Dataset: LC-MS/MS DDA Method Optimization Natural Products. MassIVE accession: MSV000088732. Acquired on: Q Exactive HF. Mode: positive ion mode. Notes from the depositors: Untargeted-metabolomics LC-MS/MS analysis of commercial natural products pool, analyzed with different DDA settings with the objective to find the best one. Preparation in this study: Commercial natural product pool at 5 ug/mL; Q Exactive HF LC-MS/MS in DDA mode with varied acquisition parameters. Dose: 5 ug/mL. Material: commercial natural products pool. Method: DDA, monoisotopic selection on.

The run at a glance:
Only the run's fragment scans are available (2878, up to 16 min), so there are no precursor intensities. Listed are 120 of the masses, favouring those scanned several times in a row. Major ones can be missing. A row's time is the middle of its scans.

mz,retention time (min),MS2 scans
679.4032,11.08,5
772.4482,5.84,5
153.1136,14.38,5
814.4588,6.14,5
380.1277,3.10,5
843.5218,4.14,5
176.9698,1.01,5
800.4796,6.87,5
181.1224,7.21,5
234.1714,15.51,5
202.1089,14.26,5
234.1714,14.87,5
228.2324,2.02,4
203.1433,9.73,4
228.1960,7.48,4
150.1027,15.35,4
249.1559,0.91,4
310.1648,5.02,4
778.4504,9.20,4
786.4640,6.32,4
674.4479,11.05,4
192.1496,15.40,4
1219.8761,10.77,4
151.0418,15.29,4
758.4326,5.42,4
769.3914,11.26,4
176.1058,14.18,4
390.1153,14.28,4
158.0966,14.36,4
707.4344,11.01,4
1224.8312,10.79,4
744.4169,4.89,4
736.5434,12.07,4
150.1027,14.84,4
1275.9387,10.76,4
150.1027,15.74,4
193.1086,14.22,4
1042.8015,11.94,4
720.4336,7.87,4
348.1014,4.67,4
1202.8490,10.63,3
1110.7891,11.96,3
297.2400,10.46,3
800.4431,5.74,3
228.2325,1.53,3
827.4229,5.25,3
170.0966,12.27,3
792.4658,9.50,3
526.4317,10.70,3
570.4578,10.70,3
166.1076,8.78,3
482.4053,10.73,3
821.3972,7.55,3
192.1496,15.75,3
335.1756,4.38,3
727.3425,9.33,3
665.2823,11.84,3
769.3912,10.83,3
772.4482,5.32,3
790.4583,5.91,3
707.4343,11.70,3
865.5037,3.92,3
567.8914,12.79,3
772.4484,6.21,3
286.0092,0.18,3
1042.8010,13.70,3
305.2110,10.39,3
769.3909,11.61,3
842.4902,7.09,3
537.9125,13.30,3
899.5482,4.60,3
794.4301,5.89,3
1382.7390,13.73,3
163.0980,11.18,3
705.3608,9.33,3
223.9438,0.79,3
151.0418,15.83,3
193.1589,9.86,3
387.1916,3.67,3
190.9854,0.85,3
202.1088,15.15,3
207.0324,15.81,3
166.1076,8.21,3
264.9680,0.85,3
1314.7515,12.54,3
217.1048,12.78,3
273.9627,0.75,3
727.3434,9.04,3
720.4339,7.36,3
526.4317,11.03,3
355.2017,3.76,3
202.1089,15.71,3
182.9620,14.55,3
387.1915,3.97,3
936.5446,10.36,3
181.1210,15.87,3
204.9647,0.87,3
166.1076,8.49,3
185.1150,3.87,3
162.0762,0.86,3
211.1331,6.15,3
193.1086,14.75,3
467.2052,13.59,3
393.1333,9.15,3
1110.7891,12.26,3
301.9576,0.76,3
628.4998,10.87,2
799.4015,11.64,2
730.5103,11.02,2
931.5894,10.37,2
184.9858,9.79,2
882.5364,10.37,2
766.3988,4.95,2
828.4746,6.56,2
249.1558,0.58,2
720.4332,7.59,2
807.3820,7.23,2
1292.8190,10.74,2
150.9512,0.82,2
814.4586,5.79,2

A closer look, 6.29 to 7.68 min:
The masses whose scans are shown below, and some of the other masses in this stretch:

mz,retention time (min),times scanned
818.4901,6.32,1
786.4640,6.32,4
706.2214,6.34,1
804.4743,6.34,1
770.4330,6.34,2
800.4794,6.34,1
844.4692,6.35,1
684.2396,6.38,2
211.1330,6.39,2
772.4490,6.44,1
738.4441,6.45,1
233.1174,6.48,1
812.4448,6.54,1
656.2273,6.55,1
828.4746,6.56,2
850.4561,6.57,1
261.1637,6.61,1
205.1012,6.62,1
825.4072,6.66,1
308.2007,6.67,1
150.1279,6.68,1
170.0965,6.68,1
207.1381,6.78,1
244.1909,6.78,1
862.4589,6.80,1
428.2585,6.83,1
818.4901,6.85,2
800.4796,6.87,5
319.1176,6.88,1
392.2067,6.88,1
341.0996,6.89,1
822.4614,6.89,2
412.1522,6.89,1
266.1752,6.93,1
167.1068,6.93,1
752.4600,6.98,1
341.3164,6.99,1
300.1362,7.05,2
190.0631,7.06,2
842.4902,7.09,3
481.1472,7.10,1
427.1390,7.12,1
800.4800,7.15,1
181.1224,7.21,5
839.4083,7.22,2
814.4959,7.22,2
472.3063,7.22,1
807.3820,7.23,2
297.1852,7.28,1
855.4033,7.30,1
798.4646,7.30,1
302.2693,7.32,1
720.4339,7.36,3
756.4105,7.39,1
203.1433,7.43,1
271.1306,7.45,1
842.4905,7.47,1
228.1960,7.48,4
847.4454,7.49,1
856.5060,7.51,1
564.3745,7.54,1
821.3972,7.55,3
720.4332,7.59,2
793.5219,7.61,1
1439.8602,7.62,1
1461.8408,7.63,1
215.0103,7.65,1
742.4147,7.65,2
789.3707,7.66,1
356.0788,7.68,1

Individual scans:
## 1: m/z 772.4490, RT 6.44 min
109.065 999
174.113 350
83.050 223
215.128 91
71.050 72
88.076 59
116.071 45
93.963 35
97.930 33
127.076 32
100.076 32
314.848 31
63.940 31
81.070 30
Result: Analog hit: Turimycin H-5 | COC1C(O)CC(=O)OC(C)CC=CC=CC(O)C(C)CC(CC=O)C1OC1OC(C)C(OC2CC(C)(O)C(OC(=O)CC(C)C)C(C)O2)C(N(C)C)C1O | [M+H]+ | delta -14.0157 | -CH2. Likely C39H65NO14, observed as [M+H]+. Reads as one CH2 fewer (demethylated form or lower homolog). The link is tentative.
Peak formulas, by exact mass: 71.050 C4H7O+ | 81.070 C6H9+ | 83.050 C5H7O+ | 88.076 C4H10NO+ | 100.076 C5H10NO+ | 109.065 C7H9O+ | 116.071 C5H10NO2+ | 127.076 C7H11O2+ | 174.113 C8H16NO3+ | 215.128 C11H19O4+

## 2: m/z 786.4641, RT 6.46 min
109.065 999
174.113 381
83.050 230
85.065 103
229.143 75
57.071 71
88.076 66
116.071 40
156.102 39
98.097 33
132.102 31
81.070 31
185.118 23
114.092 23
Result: Putatively Turimycin H-5 (C40H67NO14, [M+H]+): COC1C(O)CC(=O)OC(C)CC=CC=CC(O)C(C)CC(CC=O)C1OC1OC(C)C(OC2CC(C)(O)C(OC(=O)CC(C)C)C(C)O2)C(N(C)C)C1O. Class: Organooxygen compounds.
Peak formulas, by exact mass: 57.071 C4H9+ (piece *CC(C)C) | 81.070 C6H9+ | 83.050 C5H7O+ | 85.065 C5H9O+ (piece *C(=O)CC(C)C) | 88.076 C4H10NO+ | 98.097 C6H12N+ | 109.065 C7H9O+ | 114.092 C6H12NO+ | 116.071 C5H10NO2+ | 132.102 C6H14NO2+ | 156.102 C8H14NO2+ | 174.113 C8H16NO3+ | 185.118 C10H17O3+ | 229.143 C12H21O4+ (piece *C1CC(C)(O)C(OC(=O)CC(C)C)C(C)O1)

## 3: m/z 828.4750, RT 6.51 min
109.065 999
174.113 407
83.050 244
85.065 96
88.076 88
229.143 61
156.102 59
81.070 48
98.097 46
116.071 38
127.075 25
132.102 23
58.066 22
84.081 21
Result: Putatively josamycin (C42H69NO15, [M+H]+): COC1C(OC(C)=O)CC(=O)OC(C)CC=CC=CC(O)C(C)CC(CC=O)C1OC1OC(C)C(OC2CC(C)(O)C(OC(=O)CC(C)C)C(C)O2)C(N(C)C)C1O. Class: Organic oxygen compounds / Organooxygen compounds.
Peak formulas, by exact mass: 81.070 C6H9+ | 83.050 C5H7O+ | 84.081 C5H10N+ | 85.065 C5H9O+ (piece *C(=O)CC(C)C) | 88.076 C4H10NO+ | 98.097 C6H12N+ | 109.065 C7H9O+ | 116.071 C5H10NO2+ | 127.075 C7H11O2+ | 132.102 C6H14NO2+ | 156.102 C8H14NO2+ | 174.113 C8H16NO3+

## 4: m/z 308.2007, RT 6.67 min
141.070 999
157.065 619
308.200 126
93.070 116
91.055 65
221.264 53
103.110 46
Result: Composition C21H26NO+; not identified further. (p = 0.99). Likely class: Naphthalenes.
Peak formulas, by exact mass: 91.055 C7H7+ | 93.070 C7H9+ | 141.070 C11H9+ | 157.065 C11H9O+ | 308.200 C21H26NO+ precursor

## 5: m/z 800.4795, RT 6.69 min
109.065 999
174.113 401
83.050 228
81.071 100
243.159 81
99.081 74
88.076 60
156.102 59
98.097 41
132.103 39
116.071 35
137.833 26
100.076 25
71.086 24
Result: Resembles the [M+H]+ spectrum of Turimycin H-5 (COC1C(O)CC(=O)OC(C)CC=CC=CC(O)C(C)CC(CC=O)C1OC1OC(C)C(OC2CC(C)(O)C(OC(=O)CC(C)C)C(C)O2)C(N(C)C)C1O, m/z 786.4634); the precursor differs by +CH2. That gives C41H69NO14 ([M+H]+). Probably one more CH2 (methylated form or homolog); the site is not known.
Peak formulas, by exact mass: 71.086 C5H11+ | 81.071 C6H9+ | 83.050 C5H7O+ | 88.076 C4H10NO+ | 98.097 C6H12N+ | 99.081 C6H11O+ | 100.076 C5H10NO+ | 109.065 C7H9O+ | 116.071 C5H10NO2+ | 132.103 C6H14NO2+ | 156.102 C8H14NO2+ | 174.113 C8H16NO3+ | 243.159 C13H23O4+

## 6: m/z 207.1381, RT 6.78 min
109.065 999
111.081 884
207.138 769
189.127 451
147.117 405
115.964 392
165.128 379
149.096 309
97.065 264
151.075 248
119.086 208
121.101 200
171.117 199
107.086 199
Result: Composition C13H19O2+; not identified further. (p = 1.00).
Peak formulas, by exact mass: 97.065 C6H9O+ | 107.086 C8H11+ | 109.065 C7H9O+ loss of C6H10O | 111.081 C7H11O+ loss of C6H8O | 119.086 C9H11+ loss of C4H8O2 | 121.101 C9H13+ loss of C4H6O2 | 147.117 C11H15+ loss of C2H4O2 | 149.096 C10H13O+ loss of C3H6O | 151.075 C9H11O2+ loss of C4H8 | 165.128 C11H17O+ loss of C2H2O | 171.117 C13H15+ loss of 2 H2O | 189.127 C13H17O+ loss of H2O | 207.138 C13H19O2+ precursor

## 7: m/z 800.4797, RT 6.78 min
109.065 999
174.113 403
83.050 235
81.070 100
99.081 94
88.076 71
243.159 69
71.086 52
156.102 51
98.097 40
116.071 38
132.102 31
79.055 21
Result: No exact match. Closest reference: Turimycin H-5, COC1C(O)CC(=O)OC(C)CC=CC=CC(O)C(C)CC(CC=O)C1OC1OC(C)C(OC2CC(C)(O)C(OC(=O)CC(C)C)C(C)O2)C(N(C)C)C1O ([M+H]+ 786.4634), shifted by +14.0157 (+CH2). That gives C41H69NO14 ([M+H]+). Reads as one more CH2 (methylated form or homolog).
Peak formulas, by exact mass: 71.086 C5H11+ | 79.055 C6H7+ | 81.070 C6H9+ | 83.050 C5H7O+ | 88.076 C4H10NO+ | 98.097 C6H12N+ | 99.081 C6H11O+ | 109.065 C7H9O+ | 116.071 C5H10NO2+ | 132.102 C6H14NO2+ | 156.102 C8H14NO2+ | 174.113 C8H16NO3+ | 243.159 C13H23O4+

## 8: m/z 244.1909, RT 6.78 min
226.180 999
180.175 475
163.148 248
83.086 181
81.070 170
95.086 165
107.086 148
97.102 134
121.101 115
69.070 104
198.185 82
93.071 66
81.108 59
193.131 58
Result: Ion C13H26NO3+, likely [M+H]+ of C13H25NO3; structure open. (p = 0.95). Likely class: Fatty Acyls.
Structure candidates for C13H25NO3 [M+H]+, most likely first: 13-amino-13-oxotridecanoic acid, NC(=O)CCCCCCCCCCCC(=O)O (in silico) (21%) | other (79%)
Peak formulas, by exact mass: 69.070 C5H9+ | 81.070 C6H9+ | 83.086 C6H11+ | 93.071 C7H9+ | 95.086 C7H11+ | 97.102 C7H13+ | 107.086 C8H11+ | 121.101 C9H13+ | 163.148 C12H19+ | 180.175 C12H22N+ loss of CH2O2 + H2O | 198.185 C12H24NO+ loss of CH2O2 | 226.180 C13H24NO2+ loss of H2O

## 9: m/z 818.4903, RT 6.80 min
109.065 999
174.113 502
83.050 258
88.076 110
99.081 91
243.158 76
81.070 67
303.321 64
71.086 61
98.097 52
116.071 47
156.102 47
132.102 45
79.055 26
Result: Composition C41H72NO15+; not identified further. (p = 0.98). Likely class: Carboxylic acids and derivatives.
Peak formulas, by exact mass: 71.086 C5H11+ | 81.070 C6H9+ | 83.050 C5H7O+ | 88.076 C4H10NO+ | 98.097 C6H12N+ | 99.081 C6H11O+ | 109.065 C7H9O+ | 116.071 C5H10NO2+ | 132.102 C6H14NO2+ | 156.102 C8H14NO2+ | 174.113 C8H16NO3+ | 243.158 C13H23O4+

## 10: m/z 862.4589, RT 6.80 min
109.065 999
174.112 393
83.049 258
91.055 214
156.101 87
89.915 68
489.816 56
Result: Ion C45H68NO15+, likely [M+H]+ of C45H67NO15; structure open. (p = 0.95). Likely class: Carboxylic acids and derivatives.
Peak formulas, by exact mass: 83.049 C5H7O+ | 91.055 C7H7+ | 109.065 C7H9O+ | 156.101 C8H14NO2+ | 174.112 C8H16NO3+

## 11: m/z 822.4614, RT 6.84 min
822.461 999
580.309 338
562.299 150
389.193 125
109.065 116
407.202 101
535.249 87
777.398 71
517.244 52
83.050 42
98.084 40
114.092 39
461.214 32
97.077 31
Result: Elutes with scan 5, and together they fit one molecule, C41H69NO14, as [M+H]+ there and [M+Na]+ here. The ion is then C41H69NNaO14+.
Structure candidates for C41H69NO14 [M+Na]+, most likely first: Leucomycin A13, CCCCCC(=O)OC1C(C)OC(OC2C(C)OC(OC3C(CC=O)CC(C)C(O)C=CC=CCC(C)OC(=O)CC(O)C3OC)C(O)C2N(C)C)CC1(C)O (43%) | COC1C(O)CC(=O)OC(C)CC=CC=CC(O)C(C)CC(CC=O)C1OC1OC(C)C(OC2CC(C)(O)C(OC(=O)CCC(C)C)C(C)O2)C(N(C)C)C1O (7%) | CCCCCC(=O)OC1(C)CC(OC2C(C)OC(OC3C(CC=O)CC(C)C(O)C=CC=CCC(C)OC(=O)CC(O)C3OC)C(O)C2N(C)C)OC(C)C1O (5%) | other (45%)
Peak formulas, by exact mass: 83.050 C5H7O+ | 109.065 C7H9O+ | 114.092 C6H12NO+ | 389.193 C20H30NaO6+ | 407.202 C29H27O2+ | 461.214 C23H34NaO8+ | 562.299 C28H45NNaO9+ | 580.309 C28H47NNaO10+ | 822.461 C41H69NNaO14+ precursor

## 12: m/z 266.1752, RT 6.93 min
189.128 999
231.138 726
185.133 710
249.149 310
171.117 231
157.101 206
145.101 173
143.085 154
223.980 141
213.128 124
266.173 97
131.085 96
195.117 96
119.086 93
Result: Ion C15H24NO3+, likely [M+NH4]+ of C15H20O3; structure open. (p = 0.94). Likely class: Prenol lipids.
Structure candidates for C15H20O3 [M+NH4]+, most likely first: parthenolide, C=C1C(=O)OC2C1CCC(C)=CCCC1(C)OC21 (14%) | C=C1C(=O)OC2CC(C)C(CCC(C)=O)=CCC12 (4%) | other (82%)
Peak formulas, by exact mass: 119.086 C9H11+ | 131.085 C10H11+ | 143.085 C11H11+ | 145.101 C11H13+ | 157.101 C12H13+ | 171.117 C13H15+ | 185.133 C14H17+ | 189.128 C13H17O+ loss of C2H7NO2 | 195.117 C15H15+ | 213.128 C15H17O+ loss of 2 H2O + NH3 | 231.138 C15H19O2+ loss of H2O + NH3 | 249.149 C15H21O3+ loss of NH3 | 266.173 C15H24NO3+ precursor

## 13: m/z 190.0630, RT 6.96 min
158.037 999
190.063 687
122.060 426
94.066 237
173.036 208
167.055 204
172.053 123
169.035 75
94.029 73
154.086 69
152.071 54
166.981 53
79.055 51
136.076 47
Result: Composition C8H13ClNO2+; not identified further. (p = 0.98).
Peak formulas, by exact mass: 79.055 C6H7+ | 94.029 C5H4NO+ | 94.066 C6H8N+ loss of C2H5ClO2 | 122.060 C7H8NO+ | 136.076 C8H10NO+ | 154.086 C8H12NO2+ loss of HCl | 158.037 C7H9ClNO+ loss of CH4O | 172.053 C8H11ClNO+ loss of H2O | 173.036 C8H10ClO2+ loss of NH3 | 190.063 C8H13ClNO2+ precursor

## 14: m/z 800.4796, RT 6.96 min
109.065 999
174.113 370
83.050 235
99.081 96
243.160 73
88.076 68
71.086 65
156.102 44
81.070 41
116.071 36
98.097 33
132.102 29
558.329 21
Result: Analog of Turimycin H-5 (COC1C(O)CC(=O)OC(C)CC=CC=CC(O)C(C)CC(CC=O)C1OC1OC(C)C(OC2CC(C)(O)C(OC(=O)CC(C)C)C(C)O2)C(N(C)C)C1O); mass difference +14.0157, +CH2. Formula C41H69NO14, [M+H]+. Suggests one more CH2 (methylated form or homolog).
Peak formulas, by exact mass: 71.086 C5H11+ | 81.070 C6H9+ | 83.050 C5H7O+ | 88.076 C4H10NO+ | 98.097 C6H12N+ | 99.081 C6H11O+ | 109.065 C7H9O+ | 116.071 C5H10NO2+ | 132.102 C6H14NO2+ | 156.102 C8H14NO2+ | 174.113 C8H16NO3+ | 243.160 C13H23O4+ | 558.329 C28H48NO10+

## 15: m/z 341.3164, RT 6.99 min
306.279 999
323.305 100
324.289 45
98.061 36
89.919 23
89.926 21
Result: Composition C20H41N2O2+; not identified further. (p = 1.00).
Peak formulas, by exact mass: 306.279 C20H36NO+ loss of H2O + NH3 | 323.305 C20H39N2O+ loss of H2O | 324.289 C20H38NO2+ loss of NH3

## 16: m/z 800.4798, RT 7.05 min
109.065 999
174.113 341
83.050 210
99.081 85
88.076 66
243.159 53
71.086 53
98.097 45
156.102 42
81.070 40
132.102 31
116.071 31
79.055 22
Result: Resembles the [M+H]+ spectrum of Turimycin H-5 (COC1C(O)CC(=O)OC(C)CC=CC=CC(O)C(C)CC(CC=O)C1OC1OC(C)C(OC2CC(C)(O)C(OC(=O)CC(C)C)C(C)O2)C(N(C)C)C1O, m/z 786.4634); the precursor differs by +CH2. Ion C41H70NO14+, neutral C41H69NO14. Suggests one more CH2 (methylated form or homolog).
Peak formulas, by exact mass: 71.086 C5H11+ | 79.055 C6H7+ | 81.070 C6H9+ | 83.050 C5H7O+ | 88.076 C4H10NO+ | 98.097 C6H12N+ | 99.081 C6H11O+ | 109.065 C7H9O+ | 116.071 C5H10NO2+ | 132.102 C6H14NO2+ | 156.102 C8H14NO2+ | 174.113 C8H16NO3+ | 243.159 C13H23O4+

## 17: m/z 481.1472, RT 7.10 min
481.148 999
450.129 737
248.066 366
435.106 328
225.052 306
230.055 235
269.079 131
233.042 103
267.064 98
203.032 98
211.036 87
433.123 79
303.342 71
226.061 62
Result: Ion C24H26NaO9+, likely [M+Na]+ of C24H26O9; structure open. (p = 0.95).
Peak formulas, by exact mass: 203.032 C9H8NaO4+ | 211.036 C11H8NaO3+ | 225.052 C12H10NaO3+ | 230.055 C11H11NaO4+• | 233.042 C10H10NaO5+ | 248.066 C11H13NaO5+• | 267.064 C14H12NaO4+ | 269.079 C14H14NaO4+ | 435.106 C22H20NaO8+ loss of C2H6O | 450.129 C23H23NaO8+• | 481.148 C24H26NaO9+ precursor

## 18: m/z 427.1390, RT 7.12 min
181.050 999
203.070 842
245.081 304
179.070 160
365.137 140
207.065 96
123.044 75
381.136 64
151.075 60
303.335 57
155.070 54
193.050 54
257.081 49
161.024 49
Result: Ion C23H23O8+, likely [M+H]+ of C23H22O8; structure open. (p = 0.99).
Structure candidates for C23H22O8 [M+H]+, most likely first: COc1cc2c(cc1OC)C1(O)C(=O)c3ccc4c(c3OC1C(O)O2)C=CC(C)(C)O4 (18%) | COc1cc2c(cc1OC)C(=O)C(Oc1c(C(=O)O)ccc3c1C=CC(C)(C)O3)CO2 (8%) | C=C(C)C1Cc2c(ccc3c2OC2C(O)Oc4cc(OC)c(OC)cc4C2(O)C3=O)O1 (7%) | other (67%)
Peak formulas, by exact mass: 123.044 C7H7O2+ | 151.075 C9H11O2+ | 155.070 C8H11O3+ | 161.024 C9H5O3+ | 179.070 C10H11O3+ | 181.050 C9H9O4+ | 193.050 C10H9O4+ | 203.070 C12H11O3+ | 207.065 C11H11O4+ | 245.081 C14H13O4+ | 257.081 C15H13O4+

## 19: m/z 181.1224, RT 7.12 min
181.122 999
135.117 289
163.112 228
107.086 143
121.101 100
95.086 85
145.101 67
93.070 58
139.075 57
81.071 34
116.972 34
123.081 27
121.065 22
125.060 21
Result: [M+H]+, C11H16O2, C1CCC2(C)OC(=O)C=C2C1(C)C, Dihydroactinidiolide [level 2].
Peak formulas, by exact mass: 81.071 C6H9+ | 93.070 C7H9+ loss of C4H8O2 | 95.086 C7H11+ loss of C4H6O2 | 107.086 C8H11+ loss of C3H6O2 | 121.065 C8H9O+ loss of C3H8O | 121.101 C9H13+ loss of C2H4O2 | 123.081 C8H11O+ loss of C3H6O | 125.060 C7H9O2+ loss of C4H8 | 135.117 C10H15+ loss of CH2O2 | 139.075 C8H11O2+ loss of C3H6 | 145.101 C11H13+ loss of 2 H2O | 163.112 C11H15O+ loss of H2O | 181.122 C11H17O2+ precursor

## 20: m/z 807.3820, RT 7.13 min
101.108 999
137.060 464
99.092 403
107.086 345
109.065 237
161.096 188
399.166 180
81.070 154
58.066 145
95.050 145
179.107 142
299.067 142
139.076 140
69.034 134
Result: Composition C42H55N4O12+; not identified further. (p = 0.92).
Peak formulas, by exact mass: 58.066 C3H8N+ | 69.034 C4H5O+ | 81.070 C6H9+ | 95.050 C6H7O+ | 99.092 C5H11N2+ | 101.108 C5H13N2+ | 107.086 C8H11+ | 109.065 C7H9O+ | 137.060 C8H9O2+ | 139.076 C8H11O2+ | 161.096 C11H13O+ | 179.107 C11H15O2+ | 299.067 C15H11N2O5+

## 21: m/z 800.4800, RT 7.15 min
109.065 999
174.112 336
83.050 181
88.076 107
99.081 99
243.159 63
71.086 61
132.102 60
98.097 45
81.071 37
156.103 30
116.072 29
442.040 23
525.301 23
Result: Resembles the [M+H]+ spectrum of Turimycin H-5 (COC1C(O)CC(=O)OC(C)CC=CC=CC(O)C(C)CC(CC=O)C1OC1OC(C)C(OC2CC(C)(O)C(OC(=O)CC(C)C)C(C)O2)C(N(C)C)C1O, m/z 786.4634); the precursor differs by +CH2. Formula C41H69NO14, [M+H]+. Suggests one more CH2 (methylated form or homolog).
Peak formulas, by exact mass: 71.086 C5H11+ | 81.071 C6H9+ | 83.050 C5H7O+ | 88.076 C4H10NO+ | 98.097 C6H12N+ | 99.081 C6H11O+ | 109.065 C7H9O+ | 116.072 C5H10NO2+ | 132.102 C6H14NO2+ | 156.103 C8H14NO2+ | 174.112 C8H16NO3+ | 243.159 C13H23O4+

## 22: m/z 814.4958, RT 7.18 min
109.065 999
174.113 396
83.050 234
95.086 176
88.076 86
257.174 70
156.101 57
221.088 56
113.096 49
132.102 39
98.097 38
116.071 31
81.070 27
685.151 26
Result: Level 3: related to the [M+H]+ ion of Turimycin H-5, COC1C(O)CC(=O)OC(C)CC=CC=CC(O)C(C)CC(CC=O)C1OC1OC(C)C(OC2CC(C)(O)C(OC(=O)CC(C)C)C(C)O2)C(N(C)C)C1O, with +C2H4 (+28.0313 Da). Formula C42H71NO14, [M+H]+. The scaffold is a hypothesis.
Peak formulas, by exact mass: 81.070 C6H9+ | 83.050 C5H7O+ | 88.076 C4H10NO+ | 98.097 C6H12N+ | 109.065 C7H9O+ | 113.096 C7H13O+ | 116.071 C5H10NO2+ | 132.102 C6H14NO2+ | 156.101 C8H14NO2+ | 174.113 C8H16NO3+ | 257.174 C14H25O4+

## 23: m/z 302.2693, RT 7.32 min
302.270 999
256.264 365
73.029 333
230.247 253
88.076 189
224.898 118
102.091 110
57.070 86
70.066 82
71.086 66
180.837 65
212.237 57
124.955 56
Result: Ion C17H36NO3+, likely [M+H]+ of C17H35NO3; structure open. (p = 0.75).
Peak formulas, by exact mass: 57.070 C4H9+ | 70.066 C4H8N+ | 71.086 C5H11+ | 73.029 C3H5O2+ | 88.076 C4H10NO+ | 102.091 C5H12NO+ | 212.237 C14H30N+ loss of C3H6O3 | 230.247 C14H32NO+ loss of C3H4O2 | 256.264 C16H34NO+ loss of CH2O2 | 302.270 C17H36NO3+ precursor

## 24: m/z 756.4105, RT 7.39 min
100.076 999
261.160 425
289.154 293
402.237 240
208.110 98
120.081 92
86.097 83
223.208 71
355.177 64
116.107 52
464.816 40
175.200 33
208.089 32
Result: Ion C40H59ClN5O7+, likely [M+H]+ of C40H58ClN5O7; structure open. (p = 0.94). Likely class: Carboxylic acids and derivatives.
Structure candidates for C40H58ClN5O7 [M+H]+, most likely first: CC(C)CC(NC(=O)C(CCc1ccccc1)NC(=O)CN1CCOCC1)C(=O)NC(Cc1ccccc1)C(=O)NC(CC(C)C)C(=O)C(C)(Cl)CO (48%) | CC(C)CC(NC(=O)C(CCc1ccccc1)NC(=O)CN1CCOCC1)C(=O)NC(Cc1ccccc1)C(=O)NC(CC(C)C)C(=O)C(C)(O)CCl (31%) | other (21%)
Peak formulas, by exact mass: 86.097 C5H12N+ | 100.076 C5H10NO+ | 116.107 C6H14NO+ | 120.081 C8H10N+ | 208.110 C9H19ClNO2+ | 261.160 C15H21N2O2+ | 289.154 C16H21N2O3+ | 355.177 C19H23N4O3+ | 402.237 C16H37ClN3O6+

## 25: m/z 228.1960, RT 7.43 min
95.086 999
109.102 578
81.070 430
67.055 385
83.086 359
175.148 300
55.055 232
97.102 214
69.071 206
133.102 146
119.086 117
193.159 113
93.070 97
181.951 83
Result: Composition C13H26NO2+; not identified further. (p = 0.99).
Peak formulas, by exact mass: 55.055 C4H7+ | 67.055 C5H7+ | 69.071 C5H9+ | 81.070 C6H9+ | 83.086 C6H11+ | 93.070 C7H9+ | 95.086 C7H11+ | 97.102 C7H13+ | 109.102 C8H13+ | 119.086 C9H11+ | 133.102 C10H13+ | 175.148 C13H19+ loss of 2 H2O + NH3 | 193.159 C13H21O+ loss of H2O + NH3

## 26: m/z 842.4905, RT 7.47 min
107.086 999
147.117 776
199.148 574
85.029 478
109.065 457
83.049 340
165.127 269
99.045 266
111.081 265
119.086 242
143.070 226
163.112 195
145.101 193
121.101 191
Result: Ion C43H72NO15+, likely [M+NH4]+ of C43H68O15; structure open. (p = 0.95).
Structure candidates for C43H68O15 [M+NH4]+, most likely first: CCC1C=C(C)C(O)CC=CC=C(COC2OC(C)C(O)C(O)C2OC)C(=O)OC(C(C)O)CC=C(C)C=C(C)C1OC1OC(C)(C)C(OC(=O)C(C)C)C(O)C1O (14%) | other (86%)
Peak formulas, by exact mass: 83.049 C5H7O+ | 85.029 C4H5O2+ | 99.045 C5H7O2+ | 107.086 C8H11+ | 109.065 C7H9O+ | 111.081 C7H11O+ | 119.086 C9H11+ | 121.101 C9H13+ | 143.070 C7H11O3+ | 145.101 C11H13+ | 147.117 C11H15+ | 163.112 C11H15O+ | 165.127 C11H17O+ | 199.148 C15H19+

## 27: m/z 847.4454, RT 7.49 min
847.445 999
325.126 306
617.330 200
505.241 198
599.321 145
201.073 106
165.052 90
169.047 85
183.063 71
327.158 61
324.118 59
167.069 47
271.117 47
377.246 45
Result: Elutes with scan 26, and together they fit one molecule, C43H68O15, as [M+NH4]+ there and [M+Na]+ here. Tentatively CCC1C=C(C)C(O)CC=CC=C(COC2OC(C)C(O)C(O)C2OC)C(=O)OC(C(C)O)CC=C(C)C=C(C)C1OC1OC(C)(C)C(OC(=O)C(C)C)C(O)C1O or a related isomer (C43H68O15, [M+Na]+). (p = 0.54).
Peak formulas, by exact mass: 165.052 C7H10NaO3+ | 167.069 C7H12NaO3+ | 169.047 C6H10NaO4+ | 183.063 C7H12NaO4+ | 201.073 C7H14NaO5+ | 324.118 C14H21NaO7+• | 325.126 C14H22NaO7+ | 327.158 C18H24NaO4+ | 377.246 C24H34NaO2+ | 505.241 C25H38NaO9+ | 617.330 C32H50NaO10+ | 847.445 C43H68NaO15+ precursor

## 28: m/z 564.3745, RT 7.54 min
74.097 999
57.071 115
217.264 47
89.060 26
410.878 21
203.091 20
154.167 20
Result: Fragments with one fitting formula: 74.097 C4H12N+. Tentative formulas, best first: C28H54NO10+, score 0.45.

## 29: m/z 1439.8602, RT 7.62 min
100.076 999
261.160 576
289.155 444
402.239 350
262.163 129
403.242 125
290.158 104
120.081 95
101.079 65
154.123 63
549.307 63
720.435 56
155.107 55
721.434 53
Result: Composition C80H115N10O14+; not identified further. (p = 1.00). Likely class: Polypeptides.
Peak formulas, by exact mass: 100.076 C5H10NO+ | 120.081 C8H10N+ | 154.123 C9H16NO+ | 155.107 C9H15O2+ | 261.160 C15H21N2O2+ | 289.155 C16H21N2O3+ | 402.239 C22H32N3O4+

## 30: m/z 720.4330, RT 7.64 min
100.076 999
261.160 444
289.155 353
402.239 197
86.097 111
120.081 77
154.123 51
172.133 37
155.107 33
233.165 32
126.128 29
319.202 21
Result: [M+H]+ of C40H57N5O7; probably Carfilzomib, CC(C)CC(NC(=O)C(CCc1ccccc1)NC(=O)CN1CCOCC1)C(=O)NC(Cc1ccccc1)C(=O)NC(CC(C)C)C(=O)C1(C)CO1 or a near isomer. (p = 0.80). Likely class: Polypeptides.
Peak formulas, by exact mass: 86.097 C5H12N+ | 100.076 C5H10NO+ | 120.081 C8H10N+ | 154.123 C9H16NO+ | 261.160 C15H21N2O2+ | 289.155 C16H21N2O3+ | 402.239 C22H32N3O4+

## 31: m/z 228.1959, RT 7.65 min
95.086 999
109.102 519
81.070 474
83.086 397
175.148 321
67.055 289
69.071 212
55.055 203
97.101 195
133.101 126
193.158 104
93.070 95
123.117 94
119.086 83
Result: Composition C13H26NO2+; not identified further. (p = 1.00). Likely class: Fatty Acyls.
Peak formulas, by exact mass: 55.055 C4H7+ | 67.055 C5H7+ | 69.071 C5H9+ | 81.070 C6H9+ | 83.086 C6H11+ | 93.070 C7H9+ | 95.086 C7H11+ | 97.101 C7H13+ | 109.102 C8H13+ | 119.086 C9H11+ | 123.117 C9H15+ | 133.101 C10H13+ | 175.148 C13H19+ loss of 2 H2O + NH3 | 193.158 C13H21O+ loss of H2O + NH3

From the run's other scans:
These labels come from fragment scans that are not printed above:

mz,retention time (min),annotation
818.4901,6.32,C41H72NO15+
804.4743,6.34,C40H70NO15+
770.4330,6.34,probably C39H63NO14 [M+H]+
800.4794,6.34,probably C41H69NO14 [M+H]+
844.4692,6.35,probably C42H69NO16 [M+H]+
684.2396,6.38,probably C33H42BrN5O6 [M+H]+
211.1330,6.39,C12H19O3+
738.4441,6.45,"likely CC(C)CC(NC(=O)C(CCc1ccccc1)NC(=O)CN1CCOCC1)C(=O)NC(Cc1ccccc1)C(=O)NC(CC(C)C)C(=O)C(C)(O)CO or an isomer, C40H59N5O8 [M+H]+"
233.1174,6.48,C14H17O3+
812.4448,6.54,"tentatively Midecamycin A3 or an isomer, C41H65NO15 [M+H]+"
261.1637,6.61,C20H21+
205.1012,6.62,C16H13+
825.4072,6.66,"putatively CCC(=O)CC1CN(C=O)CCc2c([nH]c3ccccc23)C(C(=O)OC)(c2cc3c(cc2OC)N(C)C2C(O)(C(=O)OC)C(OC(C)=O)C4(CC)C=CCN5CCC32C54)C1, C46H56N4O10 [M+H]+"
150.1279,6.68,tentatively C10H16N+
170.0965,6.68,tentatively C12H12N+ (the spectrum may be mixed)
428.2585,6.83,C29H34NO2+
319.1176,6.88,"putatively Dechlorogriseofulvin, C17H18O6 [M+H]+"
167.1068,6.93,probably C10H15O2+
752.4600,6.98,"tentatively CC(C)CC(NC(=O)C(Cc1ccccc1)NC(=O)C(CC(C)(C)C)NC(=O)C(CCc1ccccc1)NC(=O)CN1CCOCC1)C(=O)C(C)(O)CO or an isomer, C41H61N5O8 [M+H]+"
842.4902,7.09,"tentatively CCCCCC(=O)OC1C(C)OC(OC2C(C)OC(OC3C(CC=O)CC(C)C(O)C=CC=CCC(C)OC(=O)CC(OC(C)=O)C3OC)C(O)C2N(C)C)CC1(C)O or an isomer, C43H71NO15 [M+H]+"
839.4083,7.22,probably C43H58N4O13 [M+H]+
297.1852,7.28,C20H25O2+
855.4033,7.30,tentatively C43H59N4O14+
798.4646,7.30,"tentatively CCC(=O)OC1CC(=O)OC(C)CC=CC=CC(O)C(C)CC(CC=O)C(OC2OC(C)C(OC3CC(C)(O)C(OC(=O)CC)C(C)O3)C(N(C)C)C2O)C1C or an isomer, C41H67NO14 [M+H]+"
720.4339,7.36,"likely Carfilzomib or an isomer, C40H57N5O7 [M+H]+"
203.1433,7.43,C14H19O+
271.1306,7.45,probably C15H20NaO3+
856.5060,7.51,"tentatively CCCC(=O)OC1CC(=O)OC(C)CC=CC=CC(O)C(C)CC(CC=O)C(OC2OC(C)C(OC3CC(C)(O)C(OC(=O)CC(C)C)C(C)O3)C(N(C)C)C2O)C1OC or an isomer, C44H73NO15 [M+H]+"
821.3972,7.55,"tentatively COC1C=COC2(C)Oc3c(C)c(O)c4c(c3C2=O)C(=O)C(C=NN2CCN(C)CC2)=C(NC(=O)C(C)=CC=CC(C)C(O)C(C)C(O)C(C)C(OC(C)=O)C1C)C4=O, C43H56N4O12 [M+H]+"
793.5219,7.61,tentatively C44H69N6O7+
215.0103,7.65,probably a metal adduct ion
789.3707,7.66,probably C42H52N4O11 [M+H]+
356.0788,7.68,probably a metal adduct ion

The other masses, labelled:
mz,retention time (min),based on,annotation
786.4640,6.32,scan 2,"putatively Turimycin H-5, C40H67NO14 [M+H]+"
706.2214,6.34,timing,probably [M+Na]+ of the molecule that gives 684.2396 (C33H42BrN5O6)
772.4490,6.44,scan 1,probably C39H65NO14 [M+H]+
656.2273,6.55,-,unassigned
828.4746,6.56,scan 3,"putatively josamycin, C42H69NO15 [M+H]+"
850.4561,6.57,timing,probably [M+Na]+ of the molecule that gives 828.4746 (putatively josamycin)
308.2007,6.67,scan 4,C21H26NO+
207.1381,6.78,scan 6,C13H19O2+
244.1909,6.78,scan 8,probably C13H25NO3 [M+H]+
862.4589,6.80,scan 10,probably C45H67NO15 [M+H]+
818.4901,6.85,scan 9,C41H72NO15+
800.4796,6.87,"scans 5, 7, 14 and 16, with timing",probably [M+H]+ of the molecule that gives 822.4614 (C41H69NO14)
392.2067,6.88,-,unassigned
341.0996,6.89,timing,probably [M+Na]+ of the molecule that gives 319.1176 (putatively Dechlorogriseofulvin)
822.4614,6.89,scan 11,probably C41H69NO14 [M+Na]+
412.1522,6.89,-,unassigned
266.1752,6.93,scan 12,probably C15H20O3 [M+NH4]+
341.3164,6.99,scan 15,C20H41N2O2+
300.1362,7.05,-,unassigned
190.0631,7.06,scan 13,C8H13ClNO2+
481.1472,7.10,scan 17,probably C24H26O9 [M+Na]+
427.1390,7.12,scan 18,probably C23H22O8 [M+H]+
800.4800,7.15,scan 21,probably C41H69NO14 [M+H]+
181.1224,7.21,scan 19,"putatively Dihydroactinidiolide, C11H16O2 [M+H]+"
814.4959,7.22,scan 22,probably C42H71NO14 [M+H]+
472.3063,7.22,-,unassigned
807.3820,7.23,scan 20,C42H55N4O12+
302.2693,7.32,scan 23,probably C17H35NO3 [M+H]+
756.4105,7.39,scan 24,probably C40H58ClN5O7 [M+H]+
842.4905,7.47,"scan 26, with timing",probably [M+NH4]+ of the molecule that gives 847.4454 (C43H68O15)
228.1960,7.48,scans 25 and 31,C13H26NO2+
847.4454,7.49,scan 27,"tentatively CCC1C=C(C)C(O)CC=CC=C(COC2OC(C)C(O)C(O)C2OC)C(=O)OC(C(C)O)CC=C(C)C=C(C)C1OC1OC(C)(C)C(OC(=O)C(C)C)C(O)C1O or an isomer, C43H68O15 [M+Na]+"
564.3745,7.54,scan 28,unassigned
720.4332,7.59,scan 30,"likely Carfilzomib or an isomer, C40H57N5O7 [M+H]+"
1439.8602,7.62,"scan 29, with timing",probably [2M+H]+ of the molecule that gives 720.4332 (likely Carfilzomib or an isomer)
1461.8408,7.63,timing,probably [2M+Na]+ of the molecule that gives 720.4332 (likely Carfilzomib or an isomer)
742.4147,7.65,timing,probably [M+Na]+ of the molecule that gives 720.4332 (likely Carfilzomib or an isomer)

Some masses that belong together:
- At 6.38 min, 2 masses probably come from one molecule, C33H42BrN5O6: 684.2396 [M+H]+ and 706.2214 [M+Na]+.
- At 6.56 min, 2 masses probably come from one molecule, putatively josamycin (C42H69NO15): 828.4746 [M+H]+ and 850.4561 [M+Na]+.
- At 6.88 min, 2 masses probably come from one molecule, putatively Dechlorogriseofulvin (C17H18O6): 319.1176 [M+H]+ and 341.0996 [M+Na]+.
- At 6.89 min, 2 masses probably come from one molecule, C41H69NO14: 822.4614 [M+Na]+ and 800.4796 [M+H]+.
- At 7.49 min, 2 masses probably come from one molecule, tentatively CCC1C=C(C)C(O)CC=CC=C(COC2OC(C)C(O)C(O)C2OC)C(=O)OC(C(C)O)CC=C(C)C=C(C)C1OC1OC(C)(C)C(OC(=O)C(C)C)C(O)C1O or an isomer (C43H68O15): 847.4454 [M+Na]+ and 842.4905 [M+NH4]+.
- At 7.59 min, 4 masses probably come from one molecule, likely Carfilzomib or an isomer (C40H57N5O7): 720.4332 [M+H]+, 742.4147 [M+Na]+, 1439.8602 [2M+H]+ and 1461.8408 [2M+Na]+.